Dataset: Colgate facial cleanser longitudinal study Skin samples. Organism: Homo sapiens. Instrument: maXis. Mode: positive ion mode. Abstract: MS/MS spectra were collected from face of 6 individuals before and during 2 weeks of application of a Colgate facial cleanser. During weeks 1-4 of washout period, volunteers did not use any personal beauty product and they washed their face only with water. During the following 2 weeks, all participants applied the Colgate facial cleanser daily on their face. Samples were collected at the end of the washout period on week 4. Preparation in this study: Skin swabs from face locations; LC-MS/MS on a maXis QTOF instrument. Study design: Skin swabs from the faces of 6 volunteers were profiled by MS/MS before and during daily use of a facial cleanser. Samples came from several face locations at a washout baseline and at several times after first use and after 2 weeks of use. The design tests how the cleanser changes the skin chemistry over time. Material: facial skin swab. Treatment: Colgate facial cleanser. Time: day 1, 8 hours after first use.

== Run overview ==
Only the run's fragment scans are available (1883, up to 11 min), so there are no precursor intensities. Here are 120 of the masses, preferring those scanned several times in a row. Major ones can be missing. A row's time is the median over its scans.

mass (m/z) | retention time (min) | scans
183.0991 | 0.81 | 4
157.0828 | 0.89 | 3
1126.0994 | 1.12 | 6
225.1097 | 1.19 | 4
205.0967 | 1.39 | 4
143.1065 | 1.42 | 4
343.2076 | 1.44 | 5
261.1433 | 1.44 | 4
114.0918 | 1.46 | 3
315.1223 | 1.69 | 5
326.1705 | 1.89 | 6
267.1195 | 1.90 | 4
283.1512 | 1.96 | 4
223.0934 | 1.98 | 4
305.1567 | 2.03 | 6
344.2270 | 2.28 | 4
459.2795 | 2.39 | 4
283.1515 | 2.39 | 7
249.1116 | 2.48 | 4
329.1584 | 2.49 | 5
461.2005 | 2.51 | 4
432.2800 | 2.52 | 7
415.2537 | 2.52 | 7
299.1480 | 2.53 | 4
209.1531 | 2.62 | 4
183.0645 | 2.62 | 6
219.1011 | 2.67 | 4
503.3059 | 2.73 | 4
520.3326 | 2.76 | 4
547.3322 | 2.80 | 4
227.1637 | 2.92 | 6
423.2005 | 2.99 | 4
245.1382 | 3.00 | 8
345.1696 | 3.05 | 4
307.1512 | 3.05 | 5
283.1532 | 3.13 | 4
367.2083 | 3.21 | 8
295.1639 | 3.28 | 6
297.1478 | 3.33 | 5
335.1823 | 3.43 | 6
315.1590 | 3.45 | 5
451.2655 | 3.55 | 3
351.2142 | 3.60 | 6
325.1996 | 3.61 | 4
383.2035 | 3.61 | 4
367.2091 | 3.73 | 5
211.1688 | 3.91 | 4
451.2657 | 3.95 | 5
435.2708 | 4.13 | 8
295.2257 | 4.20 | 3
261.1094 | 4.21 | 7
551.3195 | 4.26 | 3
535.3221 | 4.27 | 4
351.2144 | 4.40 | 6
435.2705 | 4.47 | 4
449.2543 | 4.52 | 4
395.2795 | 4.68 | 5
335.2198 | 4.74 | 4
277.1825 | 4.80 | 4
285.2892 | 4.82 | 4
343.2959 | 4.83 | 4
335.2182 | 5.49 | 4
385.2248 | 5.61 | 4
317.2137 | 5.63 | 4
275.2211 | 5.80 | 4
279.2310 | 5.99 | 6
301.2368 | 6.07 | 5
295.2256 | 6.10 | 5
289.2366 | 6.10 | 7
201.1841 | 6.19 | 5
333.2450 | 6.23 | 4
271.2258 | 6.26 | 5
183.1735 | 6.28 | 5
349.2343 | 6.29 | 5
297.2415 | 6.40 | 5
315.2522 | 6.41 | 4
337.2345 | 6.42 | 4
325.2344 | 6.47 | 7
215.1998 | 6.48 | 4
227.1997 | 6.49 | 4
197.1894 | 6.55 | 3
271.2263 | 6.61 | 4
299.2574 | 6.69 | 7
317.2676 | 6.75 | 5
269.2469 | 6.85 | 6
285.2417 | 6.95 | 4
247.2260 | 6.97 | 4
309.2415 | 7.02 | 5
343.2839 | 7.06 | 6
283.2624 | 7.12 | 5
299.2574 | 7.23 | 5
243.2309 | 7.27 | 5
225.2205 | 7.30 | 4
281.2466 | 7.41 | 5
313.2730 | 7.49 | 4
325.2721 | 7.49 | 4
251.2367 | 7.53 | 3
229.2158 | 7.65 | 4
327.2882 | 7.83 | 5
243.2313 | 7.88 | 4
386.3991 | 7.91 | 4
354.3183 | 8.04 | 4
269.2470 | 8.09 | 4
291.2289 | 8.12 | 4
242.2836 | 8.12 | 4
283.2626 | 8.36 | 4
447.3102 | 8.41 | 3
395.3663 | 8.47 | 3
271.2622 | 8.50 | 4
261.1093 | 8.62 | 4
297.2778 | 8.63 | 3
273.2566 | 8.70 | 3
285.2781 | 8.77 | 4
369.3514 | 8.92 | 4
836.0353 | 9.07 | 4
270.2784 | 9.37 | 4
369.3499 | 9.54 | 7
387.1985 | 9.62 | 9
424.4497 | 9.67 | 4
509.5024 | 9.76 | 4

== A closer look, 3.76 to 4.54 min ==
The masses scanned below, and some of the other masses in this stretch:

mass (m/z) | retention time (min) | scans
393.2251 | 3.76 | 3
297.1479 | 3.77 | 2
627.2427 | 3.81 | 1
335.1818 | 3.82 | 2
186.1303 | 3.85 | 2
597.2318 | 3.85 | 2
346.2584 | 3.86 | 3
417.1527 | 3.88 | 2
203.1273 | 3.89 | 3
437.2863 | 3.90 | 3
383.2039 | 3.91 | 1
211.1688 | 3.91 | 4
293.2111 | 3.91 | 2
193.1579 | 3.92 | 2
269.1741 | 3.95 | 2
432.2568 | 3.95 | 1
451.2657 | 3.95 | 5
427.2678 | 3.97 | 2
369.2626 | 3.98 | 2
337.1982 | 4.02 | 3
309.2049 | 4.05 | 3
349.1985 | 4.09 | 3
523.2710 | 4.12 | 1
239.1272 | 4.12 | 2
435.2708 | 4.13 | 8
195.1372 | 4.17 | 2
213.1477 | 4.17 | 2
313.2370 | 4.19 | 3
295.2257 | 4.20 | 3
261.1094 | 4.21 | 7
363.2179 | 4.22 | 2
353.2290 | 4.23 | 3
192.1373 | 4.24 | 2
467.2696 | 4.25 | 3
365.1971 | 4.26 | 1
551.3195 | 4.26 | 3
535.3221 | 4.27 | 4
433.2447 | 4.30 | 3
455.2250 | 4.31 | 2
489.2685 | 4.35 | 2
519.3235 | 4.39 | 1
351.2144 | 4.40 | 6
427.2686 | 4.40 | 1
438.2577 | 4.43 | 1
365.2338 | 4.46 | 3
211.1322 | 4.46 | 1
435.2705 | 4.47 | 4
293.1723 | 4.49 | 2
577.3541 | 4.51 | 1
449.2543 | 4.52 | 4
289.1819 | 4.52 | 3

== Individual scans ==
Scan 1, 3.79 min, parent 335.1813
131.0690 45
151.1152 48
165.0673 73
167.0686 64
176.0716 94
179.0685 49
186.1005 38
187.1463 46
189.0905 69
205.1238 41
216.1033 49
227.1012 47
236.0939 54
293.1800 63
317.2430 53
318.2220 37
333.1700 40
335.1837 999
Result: Best ion formula, uncertain: C17H28NaO5+. This scan alone may not settle the call.

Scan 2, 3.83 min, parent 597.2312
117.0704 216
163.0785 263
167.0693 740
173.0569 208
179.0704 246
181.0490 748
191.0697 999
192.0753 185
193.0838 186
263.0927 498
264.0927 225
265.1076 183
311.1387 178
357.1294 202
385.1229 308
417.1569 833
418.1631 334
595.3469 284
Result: The ion is C32H37O11+. Estimated probability 0.94. Class: Furanoid lignans.
Annotated peaks: 117.0704: C9H9+; 167.0693: C9H11O3+; 179.0704: C10H11O3+; 181.0490: C9H9O4+; 191.0697: C11H11O3+; 193.0838: C11H13O3+; 263.0927: C14H15O5+; 265.1076: C14H17O5+; 357.1294: C20H21O6+

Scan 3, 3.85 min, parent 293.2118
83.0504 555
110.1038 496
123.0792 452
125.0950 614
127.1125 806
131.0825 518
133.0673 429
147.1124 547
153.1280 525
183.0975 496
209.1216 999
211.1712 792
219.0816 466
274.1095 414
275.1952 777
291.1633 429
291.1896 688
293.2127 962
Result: Best ion formula, uncertain: C18H29O3+. This scan alone may not settle the call. Much of the strong signal is not assigned to this ion.

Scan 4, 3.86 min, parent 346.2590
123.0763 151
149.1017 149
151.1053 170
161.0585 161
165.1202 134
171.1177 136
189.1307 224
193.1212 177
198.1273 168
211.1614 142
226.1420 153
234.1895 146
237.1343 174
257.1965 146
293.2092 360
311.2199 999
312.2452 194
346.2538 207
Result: Best ion formula, uncertain: C18H36NO5+. This scan alone may not settle the call. Much of the strong signal is not assigned to this ion.

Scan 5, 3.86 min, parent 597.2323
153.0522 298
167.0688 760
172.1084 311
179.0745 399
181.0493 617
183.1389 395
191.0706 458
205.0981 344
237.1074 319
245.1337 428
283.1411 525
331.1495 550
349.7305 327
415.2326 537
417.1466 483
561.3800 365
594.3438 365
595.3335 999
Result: Best ion formula, uncertain: C32H37O11+. This scan alone may not settle the call.

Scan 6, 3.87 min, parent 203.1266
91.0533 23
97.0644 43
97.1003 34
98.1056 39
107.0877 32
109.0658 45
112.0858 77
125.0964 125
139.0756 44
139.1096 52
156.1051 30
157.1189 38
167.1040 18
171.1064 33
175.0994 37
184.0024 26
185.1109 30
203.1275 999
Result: The ion is C10H19O4+.

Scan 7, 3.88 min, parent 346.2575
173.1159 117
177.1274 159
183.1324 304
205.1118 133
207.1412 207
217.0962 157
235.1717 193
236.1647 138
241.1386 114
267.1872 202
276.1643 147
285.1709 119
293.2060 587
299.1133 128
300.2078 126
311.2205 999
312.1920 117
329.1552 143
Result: Best ion formula, uncertain: C18H36NO5+. Much of the strong signal is not assigned to this ion.

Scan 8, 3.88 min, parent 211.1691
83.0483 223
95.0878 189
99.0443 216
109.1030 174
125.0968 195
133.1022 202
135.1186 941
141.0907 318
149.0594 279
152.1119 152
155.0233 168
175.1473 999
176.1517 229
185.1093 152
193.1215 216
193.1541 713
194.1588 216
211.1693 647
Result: Ion C13H23O2+, likely [M+H]+ of C13H22O2; structure open. Much of the strong signal is not assigned to this ion.

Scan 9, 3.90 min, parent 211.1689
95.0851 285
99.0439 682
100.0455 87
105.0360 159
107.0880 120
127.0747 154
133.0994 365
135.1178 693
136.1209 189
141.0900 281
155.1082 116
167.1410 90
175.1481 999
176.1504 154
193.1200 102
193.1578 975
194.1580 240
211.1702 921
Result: Ion C13H23O2+, likely [M+H]+ of C13H22O2; structure open. Estimated probability 0.93.
Annotated peaks: 95.0851: C7H11+ (loss of C6H12O2); 99.0439: C5H7O2+ (loss of C8H16); 127.0747: C7H11O2+ (loss of C6H12); 135.1178: C10H15+ (loss of C3H8O2); 141.0900: C8H13O2+ (loss of C5H10); 175.1481: C13H19+ (loss of 2 H2O); 193.1578: C13H21O+ (loss of H2O); 211.1702: precursor

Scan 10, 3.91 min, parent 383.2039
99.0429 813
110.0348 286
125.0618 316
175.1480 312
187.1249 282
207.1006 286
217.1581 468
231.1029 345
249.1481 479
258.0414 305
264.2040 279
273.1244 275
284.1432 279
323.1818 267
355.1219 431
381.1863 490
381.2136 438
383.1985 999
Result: Neutral losses: C2H4O2 to 323.1818. Formula: undetermined. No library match.

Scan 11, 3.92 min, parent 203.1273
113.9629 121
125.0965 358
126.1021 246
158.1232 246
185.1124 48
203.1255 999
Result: Ion C10H19O4+, likely [M+H]+ of C10H18O4; structure open.

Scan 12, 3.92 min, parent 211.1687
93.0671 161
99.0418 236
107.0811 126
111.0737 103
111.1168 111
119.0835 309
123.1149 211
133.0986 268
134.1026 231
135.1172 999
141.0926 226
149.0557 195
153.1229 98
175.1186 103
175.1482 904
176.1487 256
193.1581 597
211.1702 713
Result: Ion C13H23O2+, likely [M+H]+ of C13H22O2; structure open. Estimated probability 0.82.
Annotated peaks: 111.1168: C8H15+ (loss of C5H8O2); 135.1172: C10H15+ (loss of C3H8O2); 175.1482: C13H19+ (loss of 2 H2O); 193.1581: C13H21O+ (loss of H2O); 211.1702: precursor

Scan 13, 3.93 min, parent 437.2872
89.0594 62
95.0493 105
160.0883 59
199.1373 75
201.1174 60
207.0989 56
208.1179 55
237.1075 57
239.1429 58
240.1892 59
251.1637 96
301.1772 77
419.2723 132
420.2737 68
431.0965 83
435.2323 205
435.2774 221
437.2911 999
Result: Low-mass fragments fit 89.0594 C4H9O2+. Formula: undetermined. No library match.

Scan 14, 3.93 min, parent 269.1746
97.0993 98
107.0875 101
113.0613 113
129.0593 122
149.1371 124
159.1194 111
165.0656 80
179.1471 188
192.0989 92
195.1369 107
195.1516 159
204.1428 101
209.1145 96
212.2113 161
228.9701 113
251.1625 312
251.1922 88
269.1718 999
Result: Best ion formula, uncertain: C15H25O4+.

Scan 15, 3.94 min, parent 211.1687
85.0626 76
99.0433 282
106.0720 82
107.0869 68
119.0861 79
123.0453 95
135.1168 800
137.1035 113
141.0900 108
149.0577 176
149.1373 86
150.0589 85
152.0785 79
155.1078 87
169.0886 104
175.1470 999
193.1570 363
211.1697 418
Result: Ion C13H23O2+, likely [M+H]+ of C13H22O2; structure open. Estimated probability 0.72.
Annotated peaks: 99.0433: C5H7O2+ (loss of C8H16); 135.1168: C10H15+ (loss of C3H8O2); 141.0900: C8H13O2+ (loss of C5H10); 175.1470: C13H19+ (loss of 2 H2O); 193.1570: C13H21O+ (loss of H2O); 211.1697: precursor
Possible structures for C13H22O2 [M+H]+ (probability): 4-(4-hydroxy-2,6,6-trimethylcyclohexen-1-yl)butan-2-one, CC(=O)CCC1=C(C)CC(O)CC1(C)C: 10%; 2,6,6,10-tetramethyl-1-oxaspiro[4.5]dec-9-en-7-ol, CC1=CCC(O)C(C)(C)C12CCC(C)O2: 6%; 3,3,5-trimethyl-4-(3-oxobutyl)cyclohexan-1-one, CC(=O)CCC1C(C)CC(=O)CC1(C)C: 4%; not listed: 80%

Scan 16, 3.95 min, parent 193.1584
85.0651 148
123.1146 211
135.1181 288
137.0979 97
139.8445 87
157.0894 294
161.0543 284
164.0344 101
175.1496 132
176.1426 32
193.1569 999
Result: Ion C13H21O+, likely [M+H]+ of C13H20O; structure open.

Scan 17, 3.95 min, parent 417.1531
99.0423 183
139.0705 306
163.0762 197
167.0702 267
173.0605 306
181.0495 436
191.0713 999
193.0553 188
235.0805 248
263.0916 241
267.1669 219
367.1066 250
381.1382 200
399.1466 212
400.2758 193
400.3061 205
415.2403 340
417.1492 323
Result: Best ion formula, uncertain: C22H25O8+.

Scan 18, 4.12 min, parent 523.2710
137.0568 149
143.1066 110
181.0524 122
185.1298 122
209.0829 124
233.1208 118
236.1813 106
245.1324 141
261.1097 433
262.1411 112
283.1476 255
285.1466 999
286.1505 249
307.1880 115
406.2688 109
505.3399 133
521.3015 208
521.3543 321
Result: Formula: undetermined. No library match.

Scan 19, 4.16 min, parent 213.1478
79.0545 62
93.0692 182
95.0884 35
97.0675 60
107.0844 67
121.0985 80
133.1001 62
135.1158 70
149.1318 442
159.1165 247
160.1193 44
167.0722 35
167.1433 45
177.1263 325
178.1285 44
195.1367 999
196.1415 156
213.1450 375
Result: Level 3: related to the [M+H]+ ion of Loliolide, CC1(C)CC(O)CC2(C)OC(=O)C=C12, with +CH4 (+16.0313 Da). Ion C12H21O3+, neutral C12H20O3. Treat the relationship as a lead only.
Annotated peaks: 79.0545: C6H7+ (loss of C6H14O3); 93.0692: C7H9+ (loss of C5H12O3); 107.0844: C8H11+ (loss of C4H10O3); 133.1001: C10H13+; 135.1158: C10H15+ (loss of C2H6O3); 149.1318: C11H17+ (loss of CH2O2 + H2O); 159.1165: C12H15+ (loss of 3 H2O); 167.1433: C11H19O+ (loss of CH2O2); 177.1263: C12H17O+ (loss of 2 H2O); 195.1367: C12H19O2+ (loss of H2O)

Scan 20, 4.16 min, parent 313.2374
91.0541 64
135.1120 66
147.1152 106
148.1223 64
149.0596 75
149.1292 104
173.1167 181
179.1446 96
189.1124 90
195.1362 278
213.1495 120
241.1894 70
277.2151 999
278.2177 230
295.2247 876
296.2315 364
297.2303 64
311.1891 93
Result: The ion is C18H33O4+. Estimated probability 1.00.
Annotated peaks: 91.0541: C7H7+; 147.1152: C11H15+; 149.0596: C9H9O2+; 173.1167: C9H17O3+ (loss of C9H16O); 189.1124: C9H17O4+ (loss of C9H16); 195.1362: C12H19O2+ (loss of C6H14O2); 213.1495: C12H21O3+ (loss of C6H12O); 277.2151: C18H29O2+ (loss of 2 H2O); 295.2247: C18H31O3+ (loss of H2O)

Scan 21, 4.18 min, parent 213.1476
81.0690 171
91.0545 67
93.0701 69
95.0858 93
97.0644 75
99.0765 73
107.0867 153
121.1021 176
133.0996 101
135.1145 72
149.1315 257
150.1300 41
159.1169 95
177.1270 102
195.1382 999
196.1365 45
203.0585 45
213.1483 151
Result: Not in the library, but it fragments like Loliolide (CC1(C)CC(O)CC2(C)OC(=O)C=C12) offset by +16.0313 = +CH4. Ion C12H21O3+, neutral C12H20O3. The scaffold is a hypothesis.
Annotated peaks: 81.0690: C6H9+ (loss of C6H12O3); 91.0545: C7H7+; 93.0701: C7H9+ (loss of C5H12O3); 95.0858: C7H11+ (loss of C5H10O3); 121.1021: C9H13+ (loss of C3H8O3); 133.0996: C10H13+; 149.1315: C11H17+ (loss of CH2O2 + H2O); 159.1169: C12H15+ (loss of 3 H2O); 177.1270: C12H17O+ (loss of 2 H2O); 195.1382: C12H19O2+ (loss of H2O); 213.1483: precursor

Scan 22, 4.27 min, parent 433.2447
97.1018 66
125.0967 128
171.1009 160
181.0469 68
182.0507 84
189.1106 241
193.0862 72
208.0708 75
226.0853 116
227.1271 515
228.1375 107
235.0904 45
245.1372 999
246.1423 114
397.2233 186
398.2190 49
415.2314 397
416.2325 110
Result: Best ion formula, uncertain: C21H37O9+.
Annotated peaks: 97.1018: C7H13+; 125.0967: C8H13O+; 171.1009: C9H15O3+; 189.1106: C9H17O4+; 193.0862: C11H13O3+; 227.1271: C12H19O4+; 245.1372: C12H21O5+ (loss of C9H16O4); 397.2233: C21H33O7+ (loss of 2 H2O); 415.2314: C21H35O8+ (loss of H2O)

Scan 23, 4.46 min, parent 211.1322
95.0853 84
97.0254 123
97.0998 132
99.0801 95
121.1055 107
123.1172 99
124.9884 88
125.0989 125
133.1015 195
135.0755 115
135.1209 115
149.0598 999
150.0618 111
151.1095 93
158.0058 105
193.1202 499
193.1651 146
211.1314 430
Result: The ion is C12H19O3+. Estimated probability 0.96.
Annotated peaks: 95.0853: C7H11+ (loss of C5H8O3); 97.0998: C7H13+ (loss of C5H6O3); 99.0801: C6H11O+ (loss of C6H8O2); 123.1172: C9H15+ (loss of C3H4O3); 133.1015: C10H13+ (loss of C2H6O3); 149.0598: C9H9O2+; 193.1202: C12H17O2+ (loss of H2O); 211.1314: precursor

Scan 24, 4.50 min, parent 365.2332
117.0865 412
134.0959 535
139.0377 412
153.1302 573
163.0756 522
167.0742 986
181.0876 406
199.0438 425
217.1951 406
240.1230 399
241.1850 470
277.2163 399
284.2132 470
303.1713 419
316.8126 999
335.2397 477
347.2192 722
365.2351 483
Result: Best ion formula, uncertain: C21H33O5+. This scan alone may not settle the call. Much of the strong signal is not assigned to this ion.

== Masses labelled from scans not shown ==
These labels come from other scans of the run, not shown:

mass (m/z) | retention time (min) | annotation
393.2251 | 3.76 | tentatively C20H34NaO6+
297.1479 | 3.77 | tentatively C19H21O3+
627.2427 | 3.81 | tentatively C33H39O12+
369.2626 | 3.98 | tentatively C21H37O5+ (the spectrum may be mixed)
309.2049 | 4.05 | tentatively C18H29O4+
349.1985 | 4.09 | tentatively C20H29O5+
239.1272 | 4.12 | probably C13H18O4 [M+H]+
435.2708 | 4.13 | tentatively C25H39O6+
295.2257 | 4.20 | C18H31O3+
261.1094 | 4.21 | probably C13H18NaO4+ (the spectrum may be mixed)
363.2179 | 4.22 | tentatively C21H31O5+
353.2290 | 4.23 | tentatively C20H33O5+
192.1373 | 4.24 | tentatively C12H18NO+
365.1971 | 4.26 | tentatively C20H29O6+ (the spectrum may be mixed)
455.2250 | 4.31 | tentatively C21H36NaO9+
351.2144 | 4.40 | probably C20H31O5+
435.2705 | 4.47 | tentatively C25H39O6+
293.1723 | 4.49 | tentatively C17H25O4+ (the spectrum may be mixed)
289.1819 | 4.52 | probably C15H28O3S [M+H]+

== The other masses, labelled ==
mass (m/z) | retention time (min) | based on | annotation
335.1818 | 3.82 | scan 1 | tentatively C17H28NaO5+
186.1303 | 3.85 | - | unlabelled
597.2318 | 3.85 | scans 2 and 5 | C32H37O11+
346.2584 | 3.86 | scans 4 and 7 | tentatively C18H36NO5+ (the spectrum may be mixed)
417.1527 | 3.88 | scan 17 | tentatively C22H25O8+
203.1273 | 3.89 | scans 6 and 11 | probably C10H18O4 [M+H]+
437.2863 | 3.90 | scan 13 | unlabelled
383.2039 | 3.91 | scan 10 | unlabelled
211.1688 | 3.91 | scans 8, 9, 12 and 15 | probably C13H22O2 [M+H]+ (the spectrum may be mixed)
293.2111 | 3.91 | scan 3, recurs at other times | tentatively C18H29O3+ (the spectrum may be mixed) (perhaps background, or a peak's tail)
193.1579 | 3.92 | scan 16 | probably C13H20O [M+H]+
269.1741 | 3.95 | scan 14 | tentatively C15H25O4+
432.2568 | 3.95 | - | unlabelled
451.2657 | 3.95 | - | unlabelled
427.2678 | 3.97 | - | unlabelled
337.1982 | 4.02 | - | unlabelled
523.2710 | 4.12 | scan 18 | unlabelled
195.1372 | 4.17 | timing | probably [M+H-H2O]+ of the molecule that gives 213.1477 (C12H20O3)
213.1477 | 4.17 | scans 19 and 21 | probably C12H20O3 [M+H]+
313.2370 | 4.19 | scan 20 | C18H33O4+
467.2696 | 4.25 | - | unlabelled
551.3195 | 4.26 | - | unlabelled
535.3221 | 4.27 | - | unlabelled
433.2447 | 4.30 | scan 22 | tentatively C21H37O9+
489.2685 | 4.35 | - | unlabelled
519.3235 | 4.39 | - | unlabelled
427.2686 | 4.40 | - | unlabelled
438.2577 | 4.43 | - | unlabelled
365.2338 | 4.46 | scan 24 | tentatively C21H33O5+ (the spectrum may be mixed)
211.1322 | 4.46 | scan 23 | C12H19O3+
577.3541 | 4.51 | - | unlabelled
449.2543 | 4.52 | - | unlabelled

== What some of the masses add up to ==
- At 4.17 min, 2 masses probably come from one molecule, C12H20O3: 213.1477 [M+H]+ and 195.1372 [M+H-H2O]+.